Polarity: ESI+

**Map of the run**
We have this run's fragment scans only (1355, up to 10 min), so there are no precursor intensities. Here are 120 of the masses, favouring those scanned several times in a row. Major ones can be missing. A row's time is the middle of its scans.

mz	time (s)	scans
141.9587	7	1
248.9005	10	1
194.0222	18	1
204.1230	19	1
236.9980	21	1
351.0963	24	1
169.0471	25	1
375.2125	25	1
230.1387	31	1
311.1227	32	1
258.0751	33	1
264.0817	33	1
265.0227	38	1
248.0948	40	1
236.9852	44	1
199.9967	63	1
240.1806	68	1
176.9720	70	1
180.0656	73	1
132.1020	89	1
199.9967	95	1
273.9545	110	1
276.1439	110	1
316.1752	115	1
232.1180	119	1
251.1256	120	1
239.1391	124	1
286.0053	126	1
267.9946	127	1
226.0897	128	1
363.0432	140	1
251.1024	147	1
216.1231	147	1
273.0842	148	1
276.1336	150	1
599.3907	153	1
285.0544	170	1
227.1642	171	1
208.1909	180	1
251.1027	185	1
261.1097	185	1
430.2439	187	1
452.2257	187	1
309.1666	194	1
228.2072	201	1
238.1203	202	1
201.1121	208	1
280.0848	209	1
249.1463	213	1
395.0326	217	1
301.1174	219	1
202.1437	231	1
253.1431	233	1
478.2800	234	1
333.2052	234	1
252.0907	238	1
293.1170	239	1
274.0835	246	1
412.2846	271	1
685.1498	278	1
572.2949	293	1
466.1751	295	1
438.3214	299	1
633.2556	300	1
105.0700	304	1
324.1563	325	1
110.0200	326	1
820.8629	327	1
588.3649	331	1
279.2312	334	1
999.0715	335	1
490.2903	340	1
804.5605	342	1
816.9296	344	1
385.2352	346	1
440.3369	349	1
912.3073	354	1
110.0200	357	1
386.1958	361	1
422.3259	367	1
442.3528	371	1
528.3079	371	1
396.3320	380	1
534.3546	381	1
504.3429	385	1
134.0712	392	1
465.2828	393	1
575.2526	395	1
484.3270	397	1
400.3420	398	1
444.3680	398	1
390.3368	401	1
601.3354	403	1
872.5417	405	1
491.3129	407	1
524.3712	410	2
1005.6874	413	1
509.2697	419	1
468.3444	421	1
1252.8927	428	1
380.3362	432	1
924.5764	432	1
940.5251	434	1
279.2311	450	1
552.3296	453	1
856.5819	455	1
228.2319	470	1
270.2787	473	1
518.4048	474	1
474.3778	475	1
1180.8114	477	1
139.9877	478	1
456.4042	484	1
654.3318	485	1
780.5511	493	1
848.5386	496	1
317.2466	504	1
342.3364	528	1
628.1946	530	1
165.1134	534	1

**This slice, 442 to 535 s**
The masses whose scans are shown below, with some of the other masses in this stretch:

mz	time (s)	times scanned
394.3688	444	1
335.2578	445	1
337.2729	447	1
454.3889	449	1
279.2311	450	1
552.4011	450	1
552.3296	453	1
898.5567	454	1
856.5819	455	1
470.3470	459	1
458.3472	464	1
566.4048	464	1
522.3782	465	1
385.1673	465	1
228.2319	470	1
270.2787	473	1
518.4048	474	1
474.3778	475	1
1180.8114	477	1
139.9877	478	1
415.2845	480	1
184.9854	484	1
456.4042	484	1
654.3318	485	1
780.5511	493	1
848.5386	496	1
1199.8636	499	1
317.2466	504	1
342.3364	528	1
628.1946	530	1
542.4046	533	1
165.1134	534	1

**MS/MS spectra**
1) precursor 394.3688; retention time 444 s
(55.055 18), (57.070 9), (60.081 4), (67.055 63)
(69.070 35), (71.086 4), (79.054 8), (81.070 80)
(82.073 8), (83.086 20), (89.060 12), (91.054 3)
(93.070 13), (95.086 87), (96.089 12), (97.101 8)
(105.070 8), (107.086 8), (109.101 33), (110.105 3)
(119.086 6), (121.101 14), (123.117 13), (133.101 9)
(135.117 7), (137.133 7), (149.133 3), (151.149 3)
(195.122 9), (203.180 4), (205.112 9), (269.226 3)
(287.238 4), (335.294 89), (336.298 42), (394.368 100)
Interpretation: Ion C25H48NO2+, likely [M]+ of C25H48NO2; structure open. (p = 0.91).
Annotated peaks: m/z 55.055 C4H7+ | m/z 57.070 C4H9+ | m/z 60.081 C3H10N+ | m/z 67.055 C5H7+ | m/z 69.070 C5H9+ | m/z 71.086 C5H11+ | m/z 79.054 C6H7+ | m/z 81.070 C6H9+ | m/z 83.086 C6H11+ | m/z 93.070 C7H9+ | m/z 95.086 C7H11+ | m/z 97.101 C7H13+ | m/z 105.070 C8H9+ | m/z 107.086 C8H11+ | m/z 109.101 C8H13+ | m/z 119.086 C9H11+ | m/z 121.101 C9H13+ | m/z 123.117 C9H15+ | m/z 133.101 C10H13+ | m/z 135.117 C10H15+ | m/z 137.133 C10H17+ | m/z 203.180 C15H23+ | m/z 335.294 C22H39O2+ loss of C3H9N | m/z 394.368 C25H48NO2+ (precursor)

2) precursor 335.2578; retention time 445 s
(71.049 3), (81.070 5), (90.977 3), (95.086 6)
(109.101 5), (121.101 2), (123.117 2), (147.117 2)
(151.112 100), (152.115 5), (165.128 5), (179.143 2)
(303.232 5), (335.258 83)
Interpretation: Ion formula C21H35O3+; adduct and structure open. (p = 0.94).
Annotated peaks: m/z 81.070 C6H9+ | m/z 95.086 C7H11+ | m/z 109.101 C8H13+ | m/z 151.112 C10H15O+ | m/z 165.128 C11H17O+ | m/z 303.232 C20H31O2+ loss of CH4O | m/z 335.258 C21H35O3+ (precursor)

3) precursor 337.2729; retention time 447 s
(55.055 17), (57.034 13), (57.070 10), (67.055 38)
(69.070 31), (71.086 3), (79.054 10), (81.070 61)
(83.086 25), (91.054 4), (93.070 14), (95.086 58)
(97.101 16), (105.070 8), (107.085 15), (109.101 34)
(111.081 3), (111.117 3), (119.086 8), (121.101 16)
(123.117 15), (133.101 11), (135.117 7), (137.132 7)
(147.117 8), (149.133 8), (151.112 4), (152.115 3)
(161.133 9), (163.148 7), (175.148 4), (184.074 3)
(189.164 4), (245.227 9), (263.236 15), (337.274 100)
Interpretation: [M+H-H2O]+ of MG 18:2, C21H38O4. (p = 0.91).
Annotated peaks: m/z 55.055 C4H7+ | m/z 57.034 C3H5O+ | m/z 57.070 C4H9+ | m/z 67.055 C5H7+ | m/z 69.070 C5H9+ | m/z 71.086 C5H11+ | m/z 79.054 C6H7+ | m/z 81.070 C6H9+ | m/z 83.086 C6H11+ | m/z 91.054 C7H7+ | m/z 93.070 C7H9+ | m/z 95.086 C7H11+ | m/z 97.101 C7H13+ | m/z 105.070 C8H9+ | m/z 107.085 C8H11+ | m/z 109.101 C8H13+ | m/z 111.081 C7H11O+ | m/z 111.117 C8H15+ | m/z 119.086 C9H11+ | m/z 121.101 C9H13+ | m/z 123.117 C9H15+ | m/z 133.101 C10H13+ | m/z 135.117 C10H15+ | m/z 137.132 C10H17+ | m/z 147.117 C11H15+ | m/z 149.133 C11H17+ | m/z 151.112 C10H15O+ | m/z 161.133 C12H17+ | m/z 163.148 C12H19+ | m/z 175.148 C13H19+ | m/z 189.164 C14H21+ | m/z 245.227 C18H29+ loss of C3H8O3 | m/z 263.236 C18H31O+ loss of C3H6O2 | m/z 337.274 C21H37O3+ (precursor)

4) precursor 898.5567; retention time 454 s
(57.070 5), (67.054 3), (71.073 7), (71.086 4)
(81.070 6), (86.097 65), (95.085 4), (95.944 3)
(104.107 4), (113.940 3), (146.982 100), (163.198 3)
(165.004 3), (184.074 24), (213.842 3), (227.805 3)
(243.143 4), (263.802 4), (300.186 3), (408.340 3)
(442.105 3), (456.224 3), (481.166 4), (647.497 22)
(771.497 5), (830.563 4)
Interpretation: Low-mass fragments fit 86.097 C5H12N+, 81.070 C6H9+.

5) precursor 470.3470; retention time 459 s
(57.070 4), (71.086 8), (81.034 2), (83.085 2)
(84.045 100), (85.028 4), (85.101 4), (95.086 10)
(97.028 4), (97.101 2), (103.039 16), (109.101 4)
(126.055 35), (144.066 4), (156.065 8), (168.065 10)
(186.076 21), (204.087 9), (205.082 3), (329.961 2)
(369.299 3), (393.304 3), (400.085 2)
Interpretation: Ion formula C26H48NO6+; adduct and structure open. (p = 0.94).
Annotated peaks: m/z 57.070 C4H9+ | m/z 71.086 C5H11+ | m/z 84.045 C4H6NO+ | m/z 85.101 C6H13+ | m/z 95.086 C7H11+ | m/z 97.028 C5H5O2+ | m/z 103.039 C4H7O3+ | m/z 109.101 C8H13+ | m/z 126.055 C6H8NO2+ | m/z 156.065 C7H10NO3+ | m/z 168.065 C8H10NO3+ | m/z 186.076 C8H12NO4+ | m/z 204.087 C8H14NO5+

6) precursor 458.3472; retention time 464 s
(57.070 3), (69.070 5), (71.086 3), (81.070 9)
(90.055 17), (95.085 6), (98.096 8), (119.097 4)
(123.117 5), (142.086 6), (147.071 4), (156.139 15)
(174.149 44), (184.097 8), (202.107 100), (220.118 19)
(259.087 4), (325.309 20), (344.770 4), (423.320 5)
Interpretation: Ion C25H48NO6+, likely [M+H]+ of C25H47NO6; structure open. (p = 0.93).
Possible structures for C25H47NO6 [M+H]+ (probability): CCCCCCCCCCCCCCCC(=O)OCC(C)(C)C(O)C(=O)NCCC(=O)O 0.46 | something else 0.54
Annotated peaks: m/z 69.070 C5H9+ | m/z 81.070 C6H9+ | m/z 90.055 C3H8NO2+ | m/z 95.085 C7H11+ | m/z 98.096 C6H12N+ | m/z 123.117 C9H15+ | m/z 142.086 C7H12NO2+ | m/z 156.139 C9H18NO+ | m/z 174.149 C9H20NO2+ | m/z 184.097 C9H14NO3+ | m/z 202.107 C9H16NO4+ | m/z 220.118 C9H18NO5+

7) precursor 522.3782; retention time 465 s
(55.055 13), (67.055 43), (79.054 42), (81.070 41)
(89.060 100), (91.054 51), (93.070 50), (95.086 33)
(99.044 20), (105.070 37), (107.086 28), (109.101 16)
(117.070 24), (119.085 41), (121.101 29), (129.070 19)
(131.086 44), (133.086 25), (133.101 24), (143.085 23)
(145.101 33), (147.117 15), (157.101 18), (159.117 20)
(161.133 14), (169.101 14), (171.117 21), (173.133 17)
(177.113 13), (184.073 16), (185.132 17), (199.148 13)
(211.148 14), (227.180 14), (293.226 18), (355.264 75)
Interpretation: Ion formula probably C30H52NO6+. (p = 0.87).
Annotated peaks: m/z 55.055 C4H7+ | m/z 67.055 C5H7+ | m/z 79.054 C6H7+ | m/z 81.070 C6H9+ | m/z 91.054 C7H7+ | m/z 93.070 C7H9+ | m/z 95.086 C7H11+ | m/z 99.044 C5H7O2+ | m/z 105.070 C8H9+ | m/z 107.086 C8H11+ | m/z 109.101 C8H13+ | m/z 117.070 C9H9+ | m/z 119.085 C9H11+ | m/z 121.101 C9H13+ | m/z 129.070 C10H9+ | m/z 131.086 C10H11+ | m/z 133.101 C10H13+ | m/z 143.085 C11H11+ | m/z 145.101 C11H13+ | m/z 147.117 C11H15+ | m/z 157.101 C12H13+ | m/z 159.117 C12H15+ | m/z 161.133 C12H17+ | m/z 169.101 C13H13+ | m/z 171.117 C13H15+ | m/z 173.133 C13H17+ | m/z 185.132 C14H17+ | m/z 199.148 C15H19+ | m/z 211.148 C16H19+ | m/z 227.180 C17H23+

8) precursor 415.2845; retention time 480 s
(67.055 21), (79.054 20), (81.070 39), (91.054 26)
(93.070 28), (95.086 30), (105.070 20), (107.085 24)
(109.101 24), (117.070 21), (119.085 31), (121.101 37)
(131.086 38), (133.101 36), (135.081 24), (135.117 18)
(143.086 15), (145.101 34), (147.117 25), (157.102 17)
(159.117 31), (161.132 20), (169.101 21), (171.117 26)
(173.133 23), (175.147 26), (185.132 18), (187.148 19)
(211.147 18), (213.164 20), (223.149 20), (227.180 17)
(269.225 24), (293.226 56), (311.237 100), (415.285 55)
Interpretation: Ion formula probably C26H39O4+. (p = 0.69).
Annotated peaks: m/z 67.055 C5H7+ | m/z 79.054 C6H7+ | m/z 81.070 C6H9+ | m/z 91.054 C7H7+ | m/z 93.070 C7H9+ | m/z 95.086 C7H11+ | m/z 105.070 C8H9+ | m/z 107.085 C8H11+ | m/z 109.101 C8H13+ | m/z 117.070 C9H9+ | m/z 119.085 C9H11+ | m/z 121.101 C9H13+ | m/z 131.086 C10H11+ | m/z 133.101 C10H13+ | m/z 135.081 C9H11O+ | m/z 135.117 C10H15+ | m/z 143.086 C11H11+ | m/z 145.101 C11H13+ | m/z 147.117 C11H15+ | m/z 157.102 C12H13+ | m/z 159.117 C12H15+ | m/z 161.132 C12H17+ | m/z 169.101 C13H13+ | m/z 171.117 C13H15+ | m/z 173.133 C13H17+ | m/z 185.132 C14H17+ | m/z 187.148 C14H19+ | m/z 211.147 C16H19+ | m/z 213.164 C16H21+ | m/z 223.149 C17H19+ | m/z 227.180 C17H23+ | m/z 293.226 C22H29+ | m/z 311.237 C22H31O+ | m/z 415.285 C26H39O4+ (precursor)

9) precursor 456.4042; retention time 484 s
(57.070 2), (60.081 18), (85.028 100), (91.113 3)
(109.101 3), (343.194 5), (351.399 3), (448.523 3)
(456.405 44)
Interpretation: Ion formula C27H54NO4+; adduct and structure open. (p = 1.00). Class: Fatty Acyls.
Annotated peaks: m/z 60.081 C3H10N+ | m/z 85.028 C4H5O2+ | m/z 456.405 C27H54NO4+ (precursor)

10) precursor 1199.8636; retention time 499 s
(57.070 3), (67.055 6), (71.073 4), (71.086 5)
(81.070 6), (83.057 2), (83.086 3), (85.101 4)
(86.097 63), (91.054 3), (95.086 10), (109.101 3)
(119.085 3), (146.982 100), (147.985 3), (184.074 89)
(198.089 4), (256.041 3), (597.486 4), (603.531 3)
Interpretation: Low-mass fragments fit 95.086 C7H11+, 86.097 C5H12N+, 81.070 C6H9+, 71.086 C5H11+, 67.055 C5H7+.

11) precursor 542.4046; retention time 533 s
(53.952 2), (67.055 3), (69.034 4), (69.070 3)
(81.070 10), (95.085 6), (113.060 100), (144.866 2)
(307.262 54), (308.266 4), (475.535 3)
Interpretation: Ion C30H56NO7+, likely [M+NH4]+ of C30H52O7; structure open. (p = 0.91).
Possible structures for C30H52O7 [M+NH4]+ (probability): C=C(C)C(=O)OCCOCCOCCOCCOC(=O)CCCCCCCC=CCC=CCCCCC (in silico) 0.20 | something else 0.80
Annotated peaks: m/z 81.070 C6H9+ | m/z 95.085 C7H11+ | m/z 113.060 C6H9O2+ | m/z 307.262 C20H35O2+

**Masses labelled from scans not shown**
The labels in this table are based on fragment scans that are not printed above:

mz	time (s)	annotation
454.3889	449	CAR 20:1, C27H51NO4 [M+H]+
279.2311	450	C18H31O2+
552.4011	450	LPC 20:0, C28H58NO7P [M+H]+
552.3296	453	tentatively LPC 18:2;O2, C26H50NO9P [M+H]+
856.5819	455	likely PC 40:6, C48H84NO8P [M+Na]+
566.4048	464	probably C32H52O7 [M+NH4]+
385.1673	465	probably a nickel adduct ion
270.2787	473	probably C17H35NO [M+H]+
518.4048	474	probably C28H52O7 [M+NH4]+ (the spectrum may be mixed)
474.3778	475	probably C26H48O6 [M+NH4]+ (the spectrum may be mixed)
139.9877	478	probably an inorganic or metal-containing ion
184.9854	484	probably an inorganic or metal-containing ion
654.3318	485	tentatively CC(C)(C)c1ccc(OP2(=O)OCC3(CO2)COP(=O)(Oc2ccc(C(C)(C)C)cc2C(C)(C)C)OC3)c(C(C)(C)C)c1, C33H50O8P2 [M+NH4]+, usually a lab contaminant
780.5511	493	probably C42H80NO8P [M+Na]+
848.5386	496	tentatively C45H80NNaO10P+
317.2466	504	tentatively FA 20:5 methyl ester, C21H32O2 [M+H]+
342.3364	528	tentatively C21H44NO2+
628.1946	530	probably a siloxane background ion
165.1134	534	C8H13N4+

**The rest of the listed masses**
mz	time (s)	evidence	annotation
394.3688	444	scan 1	probably C25H48NO2 [M]+
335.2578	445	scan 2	C21H35O3+
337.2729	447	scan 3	MG 18:2, C21H38O4 [M+H-H2O]+
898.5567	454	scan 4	not assigned
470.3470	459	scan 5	C26H48NO6+
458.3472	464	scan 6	probably C25H47NO6 [M+H]+
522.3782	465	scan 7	tentatively C30H52NO6+
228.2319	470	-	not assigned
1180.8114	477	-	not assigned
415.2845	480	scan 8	tentatively C26H39O4+
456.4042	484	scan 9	C27H54NO4+
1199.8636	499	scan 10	not assigned
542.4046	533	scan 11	probably C30H52O7 [M+NH4]+